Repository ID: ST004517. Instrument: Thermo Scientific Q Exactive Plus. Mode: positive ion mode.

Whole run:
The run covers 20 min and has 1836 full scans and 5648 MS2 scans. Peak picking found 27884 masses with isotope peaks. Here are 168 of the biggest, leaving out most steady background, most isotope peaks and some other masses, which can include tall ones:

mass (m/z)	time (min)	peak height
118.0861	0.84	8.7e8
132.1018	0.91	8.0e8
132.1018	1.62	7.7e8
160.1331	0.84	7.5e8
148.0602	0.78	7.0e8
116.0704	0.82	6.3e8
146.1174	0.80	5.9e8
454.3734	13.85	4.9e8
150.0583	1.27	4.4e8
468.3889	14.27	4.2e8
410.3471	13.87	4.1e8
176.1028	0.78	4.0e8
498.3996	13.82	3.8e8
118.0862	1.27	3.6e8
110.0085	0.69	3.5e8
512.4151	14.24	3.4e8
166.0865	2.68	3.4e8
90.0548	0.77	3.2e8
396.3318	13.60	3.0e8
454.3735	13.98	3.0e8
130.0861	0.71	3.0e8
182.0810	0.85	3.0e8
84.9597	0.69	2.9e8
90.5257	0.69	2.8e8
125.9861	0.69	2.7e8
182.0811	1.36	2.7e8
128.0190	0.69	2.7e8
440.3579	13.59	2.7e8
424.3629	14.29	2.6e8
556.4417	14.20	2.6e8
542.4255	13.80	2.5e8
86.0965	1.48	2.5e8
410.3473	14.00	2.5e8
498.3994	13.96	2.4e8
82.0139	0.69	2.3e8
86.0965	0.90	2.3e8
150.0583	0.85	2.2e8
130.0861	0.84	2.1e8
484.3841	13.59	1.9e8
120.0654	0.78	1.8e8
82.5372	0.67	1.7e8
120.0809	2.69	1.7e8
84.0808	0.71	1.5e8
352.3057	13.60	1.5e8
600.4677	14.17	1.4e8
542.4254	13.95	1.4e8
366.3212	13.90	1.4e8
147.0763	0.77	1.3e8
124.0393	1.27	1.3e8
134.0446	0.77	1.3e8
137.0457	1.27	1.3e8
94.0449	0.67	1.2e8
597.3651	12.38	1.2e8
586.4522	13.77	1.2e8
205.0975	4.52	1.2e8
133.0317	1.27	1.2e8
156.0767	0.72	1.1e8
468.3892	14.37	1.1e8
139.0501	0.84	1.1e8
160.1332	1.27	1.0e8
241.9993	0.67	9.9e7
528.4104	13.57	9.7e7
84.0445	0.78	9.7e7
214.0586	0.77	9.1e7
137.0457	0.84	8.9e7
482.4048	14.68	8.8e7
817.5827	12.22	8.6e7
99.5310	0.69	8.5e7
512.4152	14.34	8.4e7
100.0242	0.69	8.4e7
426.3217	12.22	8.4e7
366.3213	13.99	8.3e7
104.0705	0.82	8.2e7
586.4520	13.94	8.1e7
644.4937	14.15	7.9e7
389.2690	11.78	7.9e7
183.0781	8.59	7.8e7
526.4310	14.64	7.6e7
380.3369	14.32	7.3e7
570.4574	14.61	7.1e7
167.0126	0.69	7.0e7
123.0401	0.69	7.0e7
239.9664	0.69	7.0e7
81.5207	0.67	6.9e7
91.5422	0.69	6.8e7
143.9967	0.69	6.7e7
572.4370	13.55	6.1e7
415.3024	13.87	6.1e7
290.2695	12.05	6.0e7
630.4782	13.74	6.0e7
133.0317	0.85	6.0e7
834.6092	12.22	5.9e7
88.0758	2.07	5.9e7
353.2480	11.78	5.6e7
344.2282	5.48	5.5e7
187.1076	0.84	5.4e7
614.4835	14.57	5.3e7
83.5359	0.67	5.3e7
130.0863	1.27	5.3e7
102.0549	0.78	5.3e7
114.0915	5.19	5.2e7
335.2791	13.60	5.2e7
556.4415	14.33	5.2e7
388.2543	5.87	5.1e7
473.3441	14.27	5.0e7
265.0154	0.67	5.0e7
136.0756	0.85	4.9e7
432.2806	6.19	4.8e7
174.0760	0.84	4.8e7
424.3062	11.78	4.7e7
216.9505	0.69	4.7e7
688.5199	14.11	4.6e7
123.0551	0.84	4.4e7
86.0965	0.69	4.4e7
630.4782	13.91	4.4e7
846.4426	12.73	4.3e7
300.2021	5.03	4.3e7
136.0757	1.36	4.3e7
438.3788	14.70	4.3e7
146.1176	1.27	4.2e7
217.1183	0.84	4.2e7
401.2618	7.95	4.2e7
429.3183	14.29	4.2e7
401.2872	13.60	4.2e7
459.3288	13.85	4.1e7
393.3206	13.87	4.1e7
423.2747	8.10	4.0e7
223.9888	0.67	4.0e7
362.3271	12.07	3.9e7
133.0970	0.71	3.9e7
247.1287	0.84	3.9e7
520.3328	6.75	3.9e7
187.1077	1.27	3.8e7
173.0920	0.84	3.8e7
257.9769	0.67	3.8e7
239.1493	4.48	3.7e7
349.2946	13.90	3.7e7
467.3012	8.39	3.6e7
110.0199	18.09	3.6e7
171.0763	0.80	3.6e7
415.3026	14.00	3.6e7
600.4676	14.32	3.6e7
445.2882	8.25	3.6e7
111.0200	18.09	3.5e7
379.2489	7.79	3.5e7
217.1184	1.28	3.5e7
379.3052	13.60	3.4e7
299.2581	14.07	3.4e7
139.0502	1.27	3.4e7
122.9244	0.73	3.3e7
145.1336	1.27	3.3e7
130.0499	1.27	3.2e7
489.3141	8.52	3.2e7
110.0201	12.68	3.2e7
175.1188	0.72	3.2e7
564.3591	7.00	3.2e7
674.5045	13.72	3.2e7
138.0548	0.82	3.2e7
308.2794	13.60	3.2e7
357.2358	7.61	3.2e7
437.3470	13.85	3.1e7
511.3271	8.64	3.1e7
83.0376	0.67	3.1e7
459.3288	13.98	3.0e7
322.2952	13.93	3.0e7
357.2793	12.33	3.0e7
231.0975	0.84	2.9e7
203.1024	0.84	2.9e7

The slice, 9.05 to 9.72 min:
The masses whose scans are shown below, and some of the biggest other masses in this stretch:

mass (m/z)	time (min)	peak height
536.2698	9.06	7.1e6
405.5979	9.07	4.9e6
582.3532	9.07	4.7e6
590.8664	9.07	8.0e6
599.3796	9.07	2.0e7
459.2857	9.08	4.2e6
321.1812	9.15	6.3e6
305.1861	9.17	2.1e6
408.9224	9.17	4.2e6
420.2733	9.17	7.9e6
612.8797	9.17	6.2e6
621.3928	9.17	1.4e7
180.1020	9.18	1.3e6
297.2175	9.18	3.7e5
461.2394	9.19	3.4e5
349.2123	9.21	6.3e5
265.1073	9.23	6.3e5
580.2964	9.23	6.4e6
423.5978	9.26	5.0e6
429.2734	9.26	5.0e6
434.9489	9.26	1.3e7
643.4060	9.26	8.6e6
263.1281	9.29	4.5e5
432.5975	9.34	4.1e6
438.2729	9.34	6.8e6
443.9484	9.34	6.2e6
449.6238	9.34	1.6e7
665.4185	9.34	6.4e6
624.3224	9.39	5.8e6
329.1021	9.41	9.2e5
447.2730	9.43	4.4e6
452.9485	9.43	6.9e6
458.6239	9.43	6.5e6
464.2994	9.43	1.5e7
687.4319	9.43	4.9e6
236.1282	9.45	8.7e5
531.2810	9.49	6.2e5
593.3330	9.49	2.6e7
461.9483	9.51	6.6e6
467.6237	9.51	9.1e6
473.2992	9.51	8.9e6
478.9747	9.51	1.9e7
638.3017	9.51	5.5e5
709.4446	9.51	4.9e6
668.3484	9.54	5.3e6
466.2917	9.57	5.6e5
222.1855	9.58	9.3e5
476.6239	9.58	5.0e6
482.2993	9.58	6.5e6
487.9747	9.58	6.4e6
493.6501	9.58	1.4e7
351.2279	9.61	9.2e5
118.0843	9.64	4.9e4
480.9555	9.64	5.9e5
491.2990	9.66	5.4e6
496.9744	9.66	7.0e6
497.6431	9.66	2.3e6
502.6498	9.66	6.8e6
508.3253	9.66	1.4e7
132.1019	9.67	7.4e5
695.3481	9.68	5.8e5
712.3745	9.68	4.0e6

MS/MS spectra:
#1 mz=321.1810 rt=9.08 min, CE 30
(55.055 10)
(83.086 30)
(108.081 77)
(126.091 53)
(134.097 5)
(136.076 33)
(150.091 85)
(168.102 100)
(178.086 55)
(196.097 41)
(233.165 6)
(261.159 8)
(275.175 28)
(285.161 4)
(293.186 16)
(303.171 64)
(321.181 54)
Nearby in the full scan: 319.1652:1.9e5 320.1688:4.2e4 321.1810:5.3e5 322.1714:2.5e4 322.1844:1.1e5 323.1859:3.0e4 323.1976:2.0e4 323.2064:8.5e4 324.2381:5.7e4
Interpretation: Ion C17H25N2O4+, likely [M+H]+ of C17H24N2O4; structure open.
Peaks:
- 55.055 C4H7+
- 83.086 C6H11+
- 108.081 C7H10N+
- 126.091 C7H12NO+
- 134.097 C9H12N+
- 136.076 C8H10NO+
- 150.091 C9H12NO+
- 168.102 C9H14NO2+
- 178.086 C10H12NO2+
- 196.097 C10H14NO3+
- 233.165 C14H21N2O+ (C3H4O3 lost)
- 261.159 C15H21N2O2+ (C2H4O2 lost)
- 275.175 C16H23N2O2+ (CH2O2 lost)
- 293.186 C16H25N2O3+ (CO lost)
- 303.171 C17H23N2O3+ (H2O lost)
- 321.181 precursor

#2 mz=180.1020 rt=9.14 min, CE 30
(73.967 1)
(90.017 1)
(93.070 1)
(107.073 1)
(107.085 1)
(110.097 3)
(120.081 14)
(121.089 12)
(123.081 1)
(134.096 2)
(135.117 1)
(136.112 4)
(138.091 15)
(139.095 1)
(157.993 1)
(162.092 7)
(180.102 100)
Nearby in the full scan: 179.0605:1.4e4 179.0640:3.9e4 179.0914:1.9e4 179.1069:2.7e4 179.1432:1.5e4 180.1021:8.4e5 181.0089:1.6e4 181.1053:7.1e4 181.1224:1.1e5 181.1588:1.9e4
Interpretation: The ion is C10H14NO2+.
Peaks:
- 93.070 C7H9+ (C3H5NO2 lost)
- 107.085 C8H11+ (C2H3NO2 lost)
- 110.097 C7H12N+ (C3H2O2 lost)
- 120.081 C8H10N+ (C2H4O2 lost)
- 121.089 C8H11N+•
- 123.081 C8H11O+ (C2H3NO lost)
- 134.096 C9H12N+ (CH2O2 lost)
- 136.112 C9H14N+ (CO2 lost)
- 138.091 C8H12NO+ (C2H2O lost)
- 162.092 C10H12NO+ (H2O lost)
- 180.102 precursor

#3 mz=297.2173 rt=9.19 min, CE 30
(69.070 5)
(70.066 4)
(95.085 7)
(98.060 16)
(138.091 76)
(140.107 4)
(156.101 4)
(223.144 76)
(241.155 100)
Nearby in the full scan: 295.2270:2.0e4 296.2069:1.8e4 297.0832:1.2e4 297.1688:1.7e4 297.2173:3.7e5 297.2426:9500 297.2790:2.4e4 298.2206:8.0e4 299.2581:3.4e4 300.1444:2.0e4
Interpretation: Ion formula probably C16H29N2O3+.
Peaks:
- 69.070 C5H9+
- 70.066 C4H8N+
- 95.085 C7H11+
- 98.060 C5H8NO+
- 138.091 C8H12NO+
- 140.107 C8H14NO+
- 156.101 C8H14NO2+
- 223.144 C12H19N2O2+ (C4H10O lost)
- 241.155 C12H21N2O3+ (C4H8 lost)

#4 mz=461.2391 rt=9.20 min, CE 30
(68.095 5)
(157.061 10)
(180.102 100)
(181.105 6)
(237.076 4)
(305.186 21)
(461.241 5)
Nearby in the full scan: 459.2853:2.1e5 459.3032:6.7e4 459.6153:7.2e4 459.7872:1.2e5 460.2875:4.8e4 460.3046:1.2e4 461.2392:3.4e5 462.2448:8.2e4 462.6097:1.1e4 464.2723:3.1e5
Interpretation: Small ions: 157.061 C6H9N2O3+. Tentative formulas, best first: C23H33N4O6+ 0.16.

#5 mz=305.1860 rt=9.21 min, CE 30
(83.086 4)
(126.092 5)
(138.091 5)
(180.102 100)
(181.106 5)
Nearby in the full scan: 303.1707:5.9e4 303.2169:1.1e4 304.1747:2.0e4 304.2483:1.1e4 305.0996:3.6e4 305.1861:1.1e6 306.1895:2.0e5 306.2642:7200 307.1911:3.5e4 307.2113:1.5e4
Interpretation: Level 4: C17H25N2O3+.
Peaks:
- 83.086 C6H11+
- 126.092 C7H12NO+
- 138.091 C8H12NO+
- 180.102 C10H14NO2+

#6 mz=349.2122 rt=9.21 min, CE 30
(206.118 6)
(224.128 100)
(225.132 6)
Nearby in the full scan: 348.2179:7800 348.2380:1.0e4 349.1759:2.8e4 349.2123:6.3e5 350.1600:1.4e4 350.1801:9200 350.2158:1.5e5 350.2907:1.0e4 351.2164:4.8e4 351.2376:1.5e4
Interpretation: Formula C19H28N2O4 ([M+H]+), rings plus double bonds: 7. No structure assigned.
Peaks:
- 206.118 C12H16NO2+
- 224.128 C12H18NO3+

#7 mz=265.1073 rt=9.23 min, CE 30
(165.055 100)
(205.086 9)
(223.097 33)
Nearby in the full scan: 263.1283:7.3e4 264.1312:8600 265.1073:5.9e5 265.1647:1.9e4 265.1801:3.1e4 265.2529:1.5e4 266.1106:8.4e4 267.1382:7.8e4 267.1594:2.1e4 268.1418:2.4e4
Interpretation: The ion is C14H17O5+.
Peaks:
- 165.055 C9H9O3+
- 205.086 C12H13O3+ (C2H4O2 lost)
- 223.097 C12H15O4+ (C2H2O lost)

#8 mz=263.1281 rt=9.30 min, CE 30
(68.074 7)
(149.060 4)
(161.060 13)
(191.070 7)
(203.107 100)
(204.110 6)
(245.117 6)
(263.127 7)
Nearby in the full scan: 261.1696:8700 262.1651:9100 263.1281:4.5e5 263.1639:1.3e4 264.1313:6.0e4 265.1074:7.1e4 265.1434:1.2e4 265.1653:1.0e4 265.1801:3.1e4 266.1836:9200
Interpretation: The ion is C15H19O4+.
Peaks:
- 149.060 C9H9O2+
- 161.060 C10H9O2+
- 191.070 C11H11O3+ (C4H8O lost)
- 203.107 C13H15O2+ (C2H4O2 lost)
- 245.117 C15H17O3+ (H2O lost)
- 263.127 precursor

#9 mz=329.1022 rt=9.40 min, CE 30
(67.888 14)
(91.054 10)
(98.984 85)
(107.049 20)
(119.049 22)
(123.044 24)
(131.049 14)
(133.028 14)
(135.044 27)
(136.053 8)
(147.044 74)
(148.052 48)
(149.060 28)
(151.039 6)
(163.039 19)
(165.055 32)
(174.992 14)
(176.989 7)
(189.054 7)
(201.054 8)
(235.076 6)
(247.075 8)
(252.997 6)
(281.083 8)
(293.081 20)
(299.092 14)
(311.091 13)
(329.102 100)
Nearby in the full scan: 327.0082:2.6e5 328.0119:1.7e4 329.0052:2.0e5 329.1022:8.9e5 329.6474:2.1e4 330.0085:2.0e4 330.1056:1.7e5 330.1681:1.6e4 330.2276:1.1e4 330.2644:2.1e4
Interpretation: The ion is C18H17O6+.
Peaks:
- 91.054 C7H7+
- 107.049 C7H7O+
- 119.049 C8H7O+
- 123.044 C7H7O2+
- 131.049 C9H7O+
- 133.028 C8H5O2+
- 135.044 C8H7O2+
- 147.044 C9H7O2+
- 148.052 C9H8O2+•
- 149.060 C9H9O2+
- 151.039 C8H7O3+
- 163.039 C9H7O3+
- 165.055 C9H9O3+
- 189.054 C11H9O3+
- 201.054 C12H9O3+
- 235.076 C16H11O2+ (C2H6O4 lost)
- 247.075 C17H11O2+
- 293.081 C18H13O4+ (2 H2O lost)
- 299.092 C17H15O5+ (CH2O lost)
- 311.091 C18H15O5+ (H2O lost)
- 329.102 precursor

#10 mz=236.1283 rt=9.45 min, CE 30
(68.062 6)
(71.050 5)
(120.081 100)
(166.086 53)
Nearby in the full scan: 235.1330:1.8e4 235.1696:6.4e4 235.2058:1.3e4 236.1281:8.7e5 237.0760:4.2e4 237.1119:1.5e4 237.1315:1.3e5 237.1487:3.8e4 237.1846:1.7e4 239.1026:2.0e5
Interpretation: Phe-C4:0, C13H17NO3, [M+H]+, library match (level 2). SMILES C(CC)C(=O)NC(Cc1ccccc1)C(=O)O.
Peaks:
- 71.050 C4H7O+ from *C(=O)CCC
- 120.081 C8H10N+ phenylalanine immonium
- 166.086 C9H12NO2+ from *NC(Cc1ccccc1)C(=O)O

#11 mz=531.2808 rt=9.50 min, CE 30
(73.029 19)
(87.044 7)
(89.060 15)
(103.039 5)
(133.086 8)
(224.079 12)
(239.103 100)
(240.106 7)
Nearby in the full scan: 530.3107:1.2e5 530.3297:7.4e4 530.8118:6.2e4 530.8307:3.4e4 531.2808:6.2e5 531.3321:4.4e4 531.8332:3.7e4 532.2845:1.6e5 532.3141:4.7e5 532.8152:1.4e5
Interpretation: Small ions: 133.086 C6H13O3+, 103.039 C4H7O3+, 89.060 C4H9O2+, 87.044 C4H7O2+, 73.029 C3H5O2+. Tentative formulas, best first: C27H39N4O7+ 0.09.

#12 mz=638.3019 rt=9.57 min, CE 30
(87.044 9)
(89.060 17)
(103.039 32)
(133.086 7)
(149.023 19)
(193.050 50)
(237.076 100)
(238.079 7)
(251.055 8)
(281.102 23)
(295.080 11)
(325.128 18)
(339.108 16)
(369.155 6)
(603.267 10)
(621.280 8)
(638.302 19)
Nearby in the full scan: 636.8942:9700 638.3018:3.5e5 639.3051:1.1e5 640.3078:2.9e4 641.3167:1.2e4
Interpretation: Ion C28H48NO15+, likely [M+NH4]+ of C28H44O15; structure open. Likely class: Benzene and substituted derivatives.
Peaks:
- 87.044 C4H7O2+
- 89.060 C4H9O2+
- 103.039 C4H7O3+
- 133.086 C6H13O3+
- 149.023 C8H5O3+
- 193.050 C10H9O4+
- 237.076 C12H13O5+
- 251.055 C12H11O6+
- 281.102 C14H17O6+
- 295.080 C14H15O7+
- 325.128 C16H21O7+
- 339.108 C16H19O8+
- 369.155 C18H25O8+
- 603.267 C28H43O14+ (H2O + NH3 lost)
- 638.302 precursor

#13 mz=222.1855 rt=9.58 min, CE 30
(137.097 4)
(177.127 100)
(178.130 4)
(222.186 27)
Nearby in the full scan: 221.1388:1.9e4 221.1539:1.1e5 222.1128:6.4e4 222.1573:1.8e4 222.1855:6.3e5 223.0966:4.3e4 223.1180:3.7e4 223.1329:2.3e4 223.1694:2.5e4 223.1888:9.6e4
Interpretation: The ion is C14H24NO+.
Peaks:
- 137.097 C9H13O+ (C5H11N lost)
- 177.127 C12H17O+ (C2H7N lost)
- 222.186 precursor

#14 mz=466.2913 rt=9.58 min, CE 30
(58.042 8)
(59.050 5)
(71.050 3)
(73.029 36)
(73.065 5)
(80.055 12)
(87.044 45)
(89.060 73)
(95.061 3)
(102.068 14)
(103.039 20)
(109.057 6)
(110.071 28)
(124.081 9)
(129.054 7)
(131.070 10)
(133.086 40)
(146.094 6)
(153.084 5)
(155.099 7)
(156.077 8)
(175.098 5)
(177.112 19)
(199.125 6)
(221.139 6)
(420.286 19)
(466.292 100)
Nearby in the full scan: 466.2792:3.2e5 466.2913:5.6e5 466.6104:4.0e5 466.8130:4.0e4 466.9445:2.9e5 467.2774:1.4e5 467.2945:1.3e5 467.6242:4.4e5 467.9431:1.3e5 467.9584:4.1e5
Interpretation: Tentative formulas, best first: C24H40N3O6+ 0.65. If right, neutral C24H39N3O6, [M+H]+. Assuming C24H40N3O6+: fragment formulas: 420.286 C23H38N3O4+, 175.098 C8H15O4+, 156.077 C6H10N3O2+, 131.070 C6H11O3+, 129.054 C6H9O3+, 110.071 C5H8N3+, 103.039 C4H7O3+, 95.061 C5H7N2+, 87.044 C4H7O2+, 73.065 C4H9O+, 73.029 C3H5O2+, 71.050 C4H7O+, 59.050 C3H7O+. The spectrum may be mixed.

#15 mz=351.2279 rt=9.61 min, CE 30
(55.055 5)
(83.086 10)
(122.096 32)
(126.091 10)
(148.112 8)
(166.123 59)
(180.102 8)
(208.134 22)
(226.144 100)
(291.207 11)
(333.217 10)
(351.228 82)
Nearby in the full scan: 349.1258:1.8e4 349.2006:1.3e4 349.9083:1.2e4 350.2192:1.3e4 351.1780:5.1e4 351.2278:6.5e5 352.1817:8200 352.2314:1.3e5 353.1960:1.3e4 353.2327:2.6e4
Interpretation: C19H31N2O4+ fits the precursor's mass; [M+H]+ of C19H30N2O4. Structure not assigned.
Peaks:
- 55.055 C4H7+
- 83.086 C6H11+
- 122.096 C8H12N+
- 126.091 C7H12NO+
- 148.112 C10H14N+
- 166.123 C10H16NO+
- 180.102 C10H14NO2+
- 208.134 C12H18NO2+
- 226.144 C12H20NO3+
- 291.207 C17H27N2O2+ (C2H4O2 lost)
- 333.217 C19H29N2O3+ (H2O lost)
- 351.228 precursor

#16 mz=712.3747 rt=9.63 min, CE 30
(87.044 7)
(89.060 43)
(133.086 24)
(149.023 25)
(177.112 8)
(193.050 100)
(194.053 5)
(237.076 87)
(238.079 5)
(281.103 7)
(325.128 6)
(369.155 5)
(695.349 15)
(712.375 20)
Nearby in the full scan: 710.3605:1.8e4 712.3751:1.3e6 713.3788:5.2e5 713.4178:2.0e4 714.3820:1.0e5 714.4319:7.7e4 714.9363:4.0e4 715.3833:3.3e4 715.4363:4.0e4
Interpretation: Ion C32H58NO16+, likely [M+NH4]+ of C32H54O16; structure open. Likely class: Benzene and substituted derivatives.
Peaks:
- 87.044 C4H7O2+
- 89.060 C4H9O2+
- 133.086 C6H13O3+
- 149.023 C8H5O3+
- 177.112 C8H17O4+
- 193.050 C10H9O4+
- 237.076 C12H13O5+
- 281.103 C14H17O6+
- 325.128 C16H21O7+
- 369.155 C18H25O8+
- 695.349 C32H55O16+ (NH3 lost)
- 712.375 precursor
Chance of each structure for C32H54O16 [M+NH4]+:
- 0.09 O=C(OCCOCCOCCOCCOCCOCCO)c1ccccc1C(=O)OCCOCCOCCOCCOCCOCCO (in silico)
- 0.03 O=C(OCCOCCOCCOCCOCCOCCO)c1ccc(C(=O)OCCOCCOCCOCCOCCOCCO)cc1 (in silico)
- 0.88 none of these

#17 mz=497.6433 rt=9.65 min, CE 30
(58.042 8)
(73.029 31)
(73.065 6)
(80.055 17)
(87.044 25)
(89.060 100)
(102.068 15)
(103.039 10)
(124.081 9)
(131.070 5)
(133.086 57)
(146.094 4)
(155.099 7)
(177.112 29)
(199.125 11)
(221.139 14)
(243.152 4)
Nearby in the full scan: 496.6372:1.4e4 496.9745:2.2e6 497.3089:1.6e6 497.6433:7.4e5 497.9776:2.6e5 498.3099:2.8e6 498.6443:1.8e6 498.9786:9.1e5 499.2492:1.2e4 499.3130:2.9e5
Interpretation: Small ions: 133.086 C6H13O3+, 131.070 C6H11O3+, 103.039 C4H7O3+, 89.060 C4H9O2+, 87.044 C4H7O2+, 73.065 C4H9O+, 73.029 C3H5O2+. Commonly read as 133.086 (polyethylene glycol unit), 89.060 (polyethylene glycol unit), though other structures fit. The spectrum may be mixed.

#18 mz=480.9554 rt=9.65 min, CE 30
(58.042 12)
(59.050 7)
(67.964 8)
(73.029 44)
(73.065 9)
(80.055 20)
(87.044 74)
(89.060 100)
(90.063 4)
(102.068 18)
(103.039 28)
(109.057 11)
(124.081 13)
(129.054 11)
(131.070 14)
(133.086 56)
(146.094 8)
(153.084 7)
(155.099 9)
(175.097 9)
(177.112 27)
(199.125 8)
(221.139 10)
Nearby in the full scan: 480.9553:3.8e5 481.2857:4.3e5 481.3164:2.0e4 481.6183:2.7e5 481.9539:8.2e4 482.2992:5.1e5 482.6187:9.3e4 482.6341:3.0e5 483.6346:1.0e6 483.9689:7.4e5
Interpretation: Small ions: 133.086 C6H13O3+, 131.070 C6H11O3+, 103.039 C4H7O3+, 89.060 C4H9O2+, 87.044 C4H7O2+, 73.065 C4H9O+, 73.029 C3H5O2+, 59.050 C3H7O+. Commonly read as 133.086 (polyethylene glycol unit), 89.060 (polyethylene glycol unit), though other structures fit. The spectrum may be mixed.

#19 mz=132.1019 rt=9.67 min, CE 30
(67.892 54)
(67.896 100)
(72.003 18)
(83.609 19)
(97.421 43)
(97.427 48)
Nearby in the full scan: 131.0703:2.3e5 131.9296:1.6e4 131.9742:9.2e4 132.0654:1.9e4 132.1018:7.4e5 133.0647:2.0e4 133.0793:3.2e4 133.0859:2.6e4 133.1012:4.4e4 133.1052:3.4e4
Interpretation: The ion is C6H14NO2+. Some main peaks are unassigned, so the spectrum may be mixed.

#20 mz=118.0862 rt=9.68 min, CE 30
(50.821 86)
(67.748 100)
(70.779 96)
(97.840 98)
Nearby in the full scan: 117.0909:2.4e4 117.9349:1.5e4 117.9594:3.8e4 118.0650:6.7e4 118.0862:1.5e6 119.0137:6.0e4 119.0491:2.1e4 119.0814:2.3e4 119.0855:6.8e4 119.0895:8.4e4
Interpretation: Ion formula probably C5H12NO2+. This scan alone may not settle the call. Some main peaks are unassigned, so the spectrum may be mixed.

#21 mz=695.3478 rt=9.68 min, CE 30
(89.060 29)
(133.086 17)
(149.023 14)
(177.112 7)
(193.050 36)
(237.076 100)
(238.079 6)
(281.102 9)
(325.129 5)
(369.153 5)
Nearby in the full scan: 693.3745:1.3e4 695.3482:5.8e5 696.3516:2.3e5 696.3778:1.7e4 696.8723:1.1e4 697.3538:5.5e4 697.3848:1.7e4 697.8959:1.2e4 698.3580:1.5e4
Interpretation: Comes out with scan 16, and together they fit one molecule, C32H54O16, as [M+NH4]+ there and [M+H]+ here. The ion is then C32H55O16+.
Peaks:
- 89.060 C4H9O2+
- 133.086 C6H13O3+
- 149.023 C8H5O3+
- 177.112 C8H17O4+
- 193.050 C10H9O4+
- 237.076 C12H13O5+
- 281.102 C14H17O6+
- 325.129 C16H21O7+
- 369.153 C18H25O8+
Chance of each structure for C32H54O16 [M+H]+:
- 0.06 O=C(OCCOCCOCCOCCOCCOCCO)c1ccc(C(=O)OCCOCCOCCOCCOCCOCCO)cc1 (in silico)
- 0.04 O=C(OCCOCCOCCOCCOCCOCCO)c1ccccc1C(=O)OCCOCCOCCOCCOCCOCCO (in silico)
- 0.90 none of these

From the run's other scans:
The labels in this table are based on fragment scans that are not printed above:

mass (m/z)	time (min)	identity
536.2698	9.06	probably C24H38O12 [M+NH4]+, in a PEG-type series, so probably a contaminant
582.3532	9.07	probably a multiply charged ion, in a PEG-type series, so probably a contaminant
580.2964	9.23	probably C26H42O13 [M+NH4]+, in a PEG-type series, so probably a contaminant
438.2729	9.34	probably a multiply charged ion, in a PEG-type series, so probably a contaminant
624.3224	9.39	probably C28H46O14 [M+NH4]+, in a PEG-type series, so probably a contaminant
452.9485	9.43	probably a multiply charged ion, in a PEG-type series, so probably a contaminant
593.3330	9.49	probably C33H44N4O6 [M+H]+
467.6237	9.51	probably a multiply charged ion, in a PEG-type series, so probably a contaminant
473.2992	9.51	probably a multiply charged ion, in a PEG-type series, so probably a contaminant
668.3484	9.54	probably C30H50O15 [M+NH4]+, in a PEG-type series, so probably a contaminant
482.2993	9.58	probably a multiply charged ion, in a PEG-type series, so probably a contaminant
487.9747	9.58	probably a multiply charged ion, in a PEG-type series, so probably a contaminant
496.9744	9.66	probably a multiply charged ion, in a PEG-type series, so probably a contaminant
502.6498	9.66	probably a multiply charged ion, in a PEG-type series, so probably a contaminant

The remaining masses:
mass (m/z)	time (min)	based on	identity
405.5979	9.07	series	likely a PEG-type polymer or detergent, in a series with steps of C2H4O
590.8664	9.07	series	likely a PEG-type polymer or detergent, in a series with steps of C2H4O
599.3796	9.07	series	likely a PEG-type polymer or detergent, in a series with steps of C2H4O
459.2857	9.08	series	likely a PEG-type polymer or detergent, in a series with steps of C2H4O
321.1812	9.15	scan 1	probably C17H24N2O4 [M+H]+
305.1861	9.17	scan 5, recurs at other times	C17H25N2O3+ (perhaps background, or a peak's tail)
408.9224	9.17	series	likely a PEG-type polymer or detergent, in a series with steps of C2H4O
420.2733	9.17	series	likely a PEG-type polymer or detergent, in a series with steps of C2H4O
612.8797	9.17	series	likely a PEG-type polymer or detergent, in a series with steps of C2H4O
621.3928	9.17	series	likely a PEG-type polymer or detergent, in a series with steps of C2H4O
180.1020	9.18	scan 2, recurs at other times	C10H14NO2+ (perhaps background, or a peak's tail)
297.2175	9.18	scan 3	tentatively C16H29N2O3+
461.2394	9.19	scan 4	not assigned
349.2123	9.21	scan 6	probably C19H28N2O4 [M+H]+
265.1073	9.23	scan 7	C14H17O5+
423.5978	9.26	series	likely a PEG-type polymer or detergent, in a series with steps of C2H4O
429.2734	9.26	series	likely a PEG-type polymer or detergent, in a series with steps of C2H4O
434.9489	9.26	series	likely a PEG-type polymer or detergent, in a series with steps of C2H4O
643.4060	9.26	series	likely a PEG-type polymer or detergent, in a series with steps of C2H4O
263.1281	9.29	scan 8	C15H19O4+
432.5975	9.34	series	likely a PEG-type polymer or detergent, in a series with steps of C2H4O
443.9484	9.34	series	likely a PEG-type polymer or detergent, in a series with steps of C2H4O
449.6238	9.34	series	likely a PEG-type polymer or detergent, in a series with steps of C2H4O
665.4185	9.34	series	likely a PEG-type polymer or detergent, in a series with steps of C2H4O
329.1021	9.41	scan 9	C18H17O6+
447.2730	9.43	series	likely a PEG-type polymer or detergent, in a series with steps of C2H4O
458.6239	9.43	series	likely a PEG-type polymer or detergent, in a series with steps of C2H4O
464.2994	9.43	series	likely a PEG-type polymer or detergent, in a series with steps of C2H4O
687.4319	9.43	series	likely a PEG-type polymer or detergent, in a series with steps of C2H4O
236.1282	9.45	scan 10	putatively Phe-C4:0, C13H17NO3 [M+H]+
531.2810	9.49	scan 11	not assigned
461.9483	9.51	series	likely a PEG-type polymer or detergent, in a series with steps of C2H4O
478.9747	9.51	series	likely a PEG-type polymer or detergent, in a series with steps of C2H4O
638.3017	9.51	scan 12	probably C28H44O15 [M+NH4]+
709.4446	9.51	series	likely a PEG-type polymer or detergent, in a series with steps of C2H4O
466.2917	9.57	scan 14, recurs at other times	not assigned (perhaps background, or a peak's tail)
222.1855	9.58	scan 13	C14H24NO+
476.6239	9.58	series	likely a PEG-type polymer or detergent, in a series with steps of C2H4O
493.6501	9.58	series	likely a PEG-type polymer or detergent, in a series with steps of C2H4O
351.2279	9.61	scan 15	probably C19H30N2O4 [M+H]+
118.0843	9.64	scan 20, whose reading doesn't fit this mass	not assigned
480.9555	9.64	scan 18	not assigned
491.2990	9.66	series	likely a PEG-type polymer or detergent, in a series with steps of C2H4O
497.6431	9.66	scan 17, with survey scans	probably an isotope peak of 496.9744
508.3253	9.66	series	likely a PEG-type polymer or detergent, in a series with steps of C2H4O
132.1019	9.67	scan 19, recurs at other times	probably C6H14NO2+ (the spectrum may be mixed) (perhaps background, or a peak's tail)
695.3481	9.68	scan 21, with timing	probably [M+H]+ of the molecule that gives 712.3745 (C32H54O16), in a PEG-type series, so probably a contaminant
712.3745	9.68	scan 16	probably C32H54O16 [M+NH4]+, in a PEG-type series, so probably a contaminant

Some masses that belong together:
- At 9.68 min, 2 masses probably come from one molecule, C32H54O16, in a PEG-type series, so probably a contaminant: 712.3745 [M+NH4]+ and 695.3481 [M+H]+.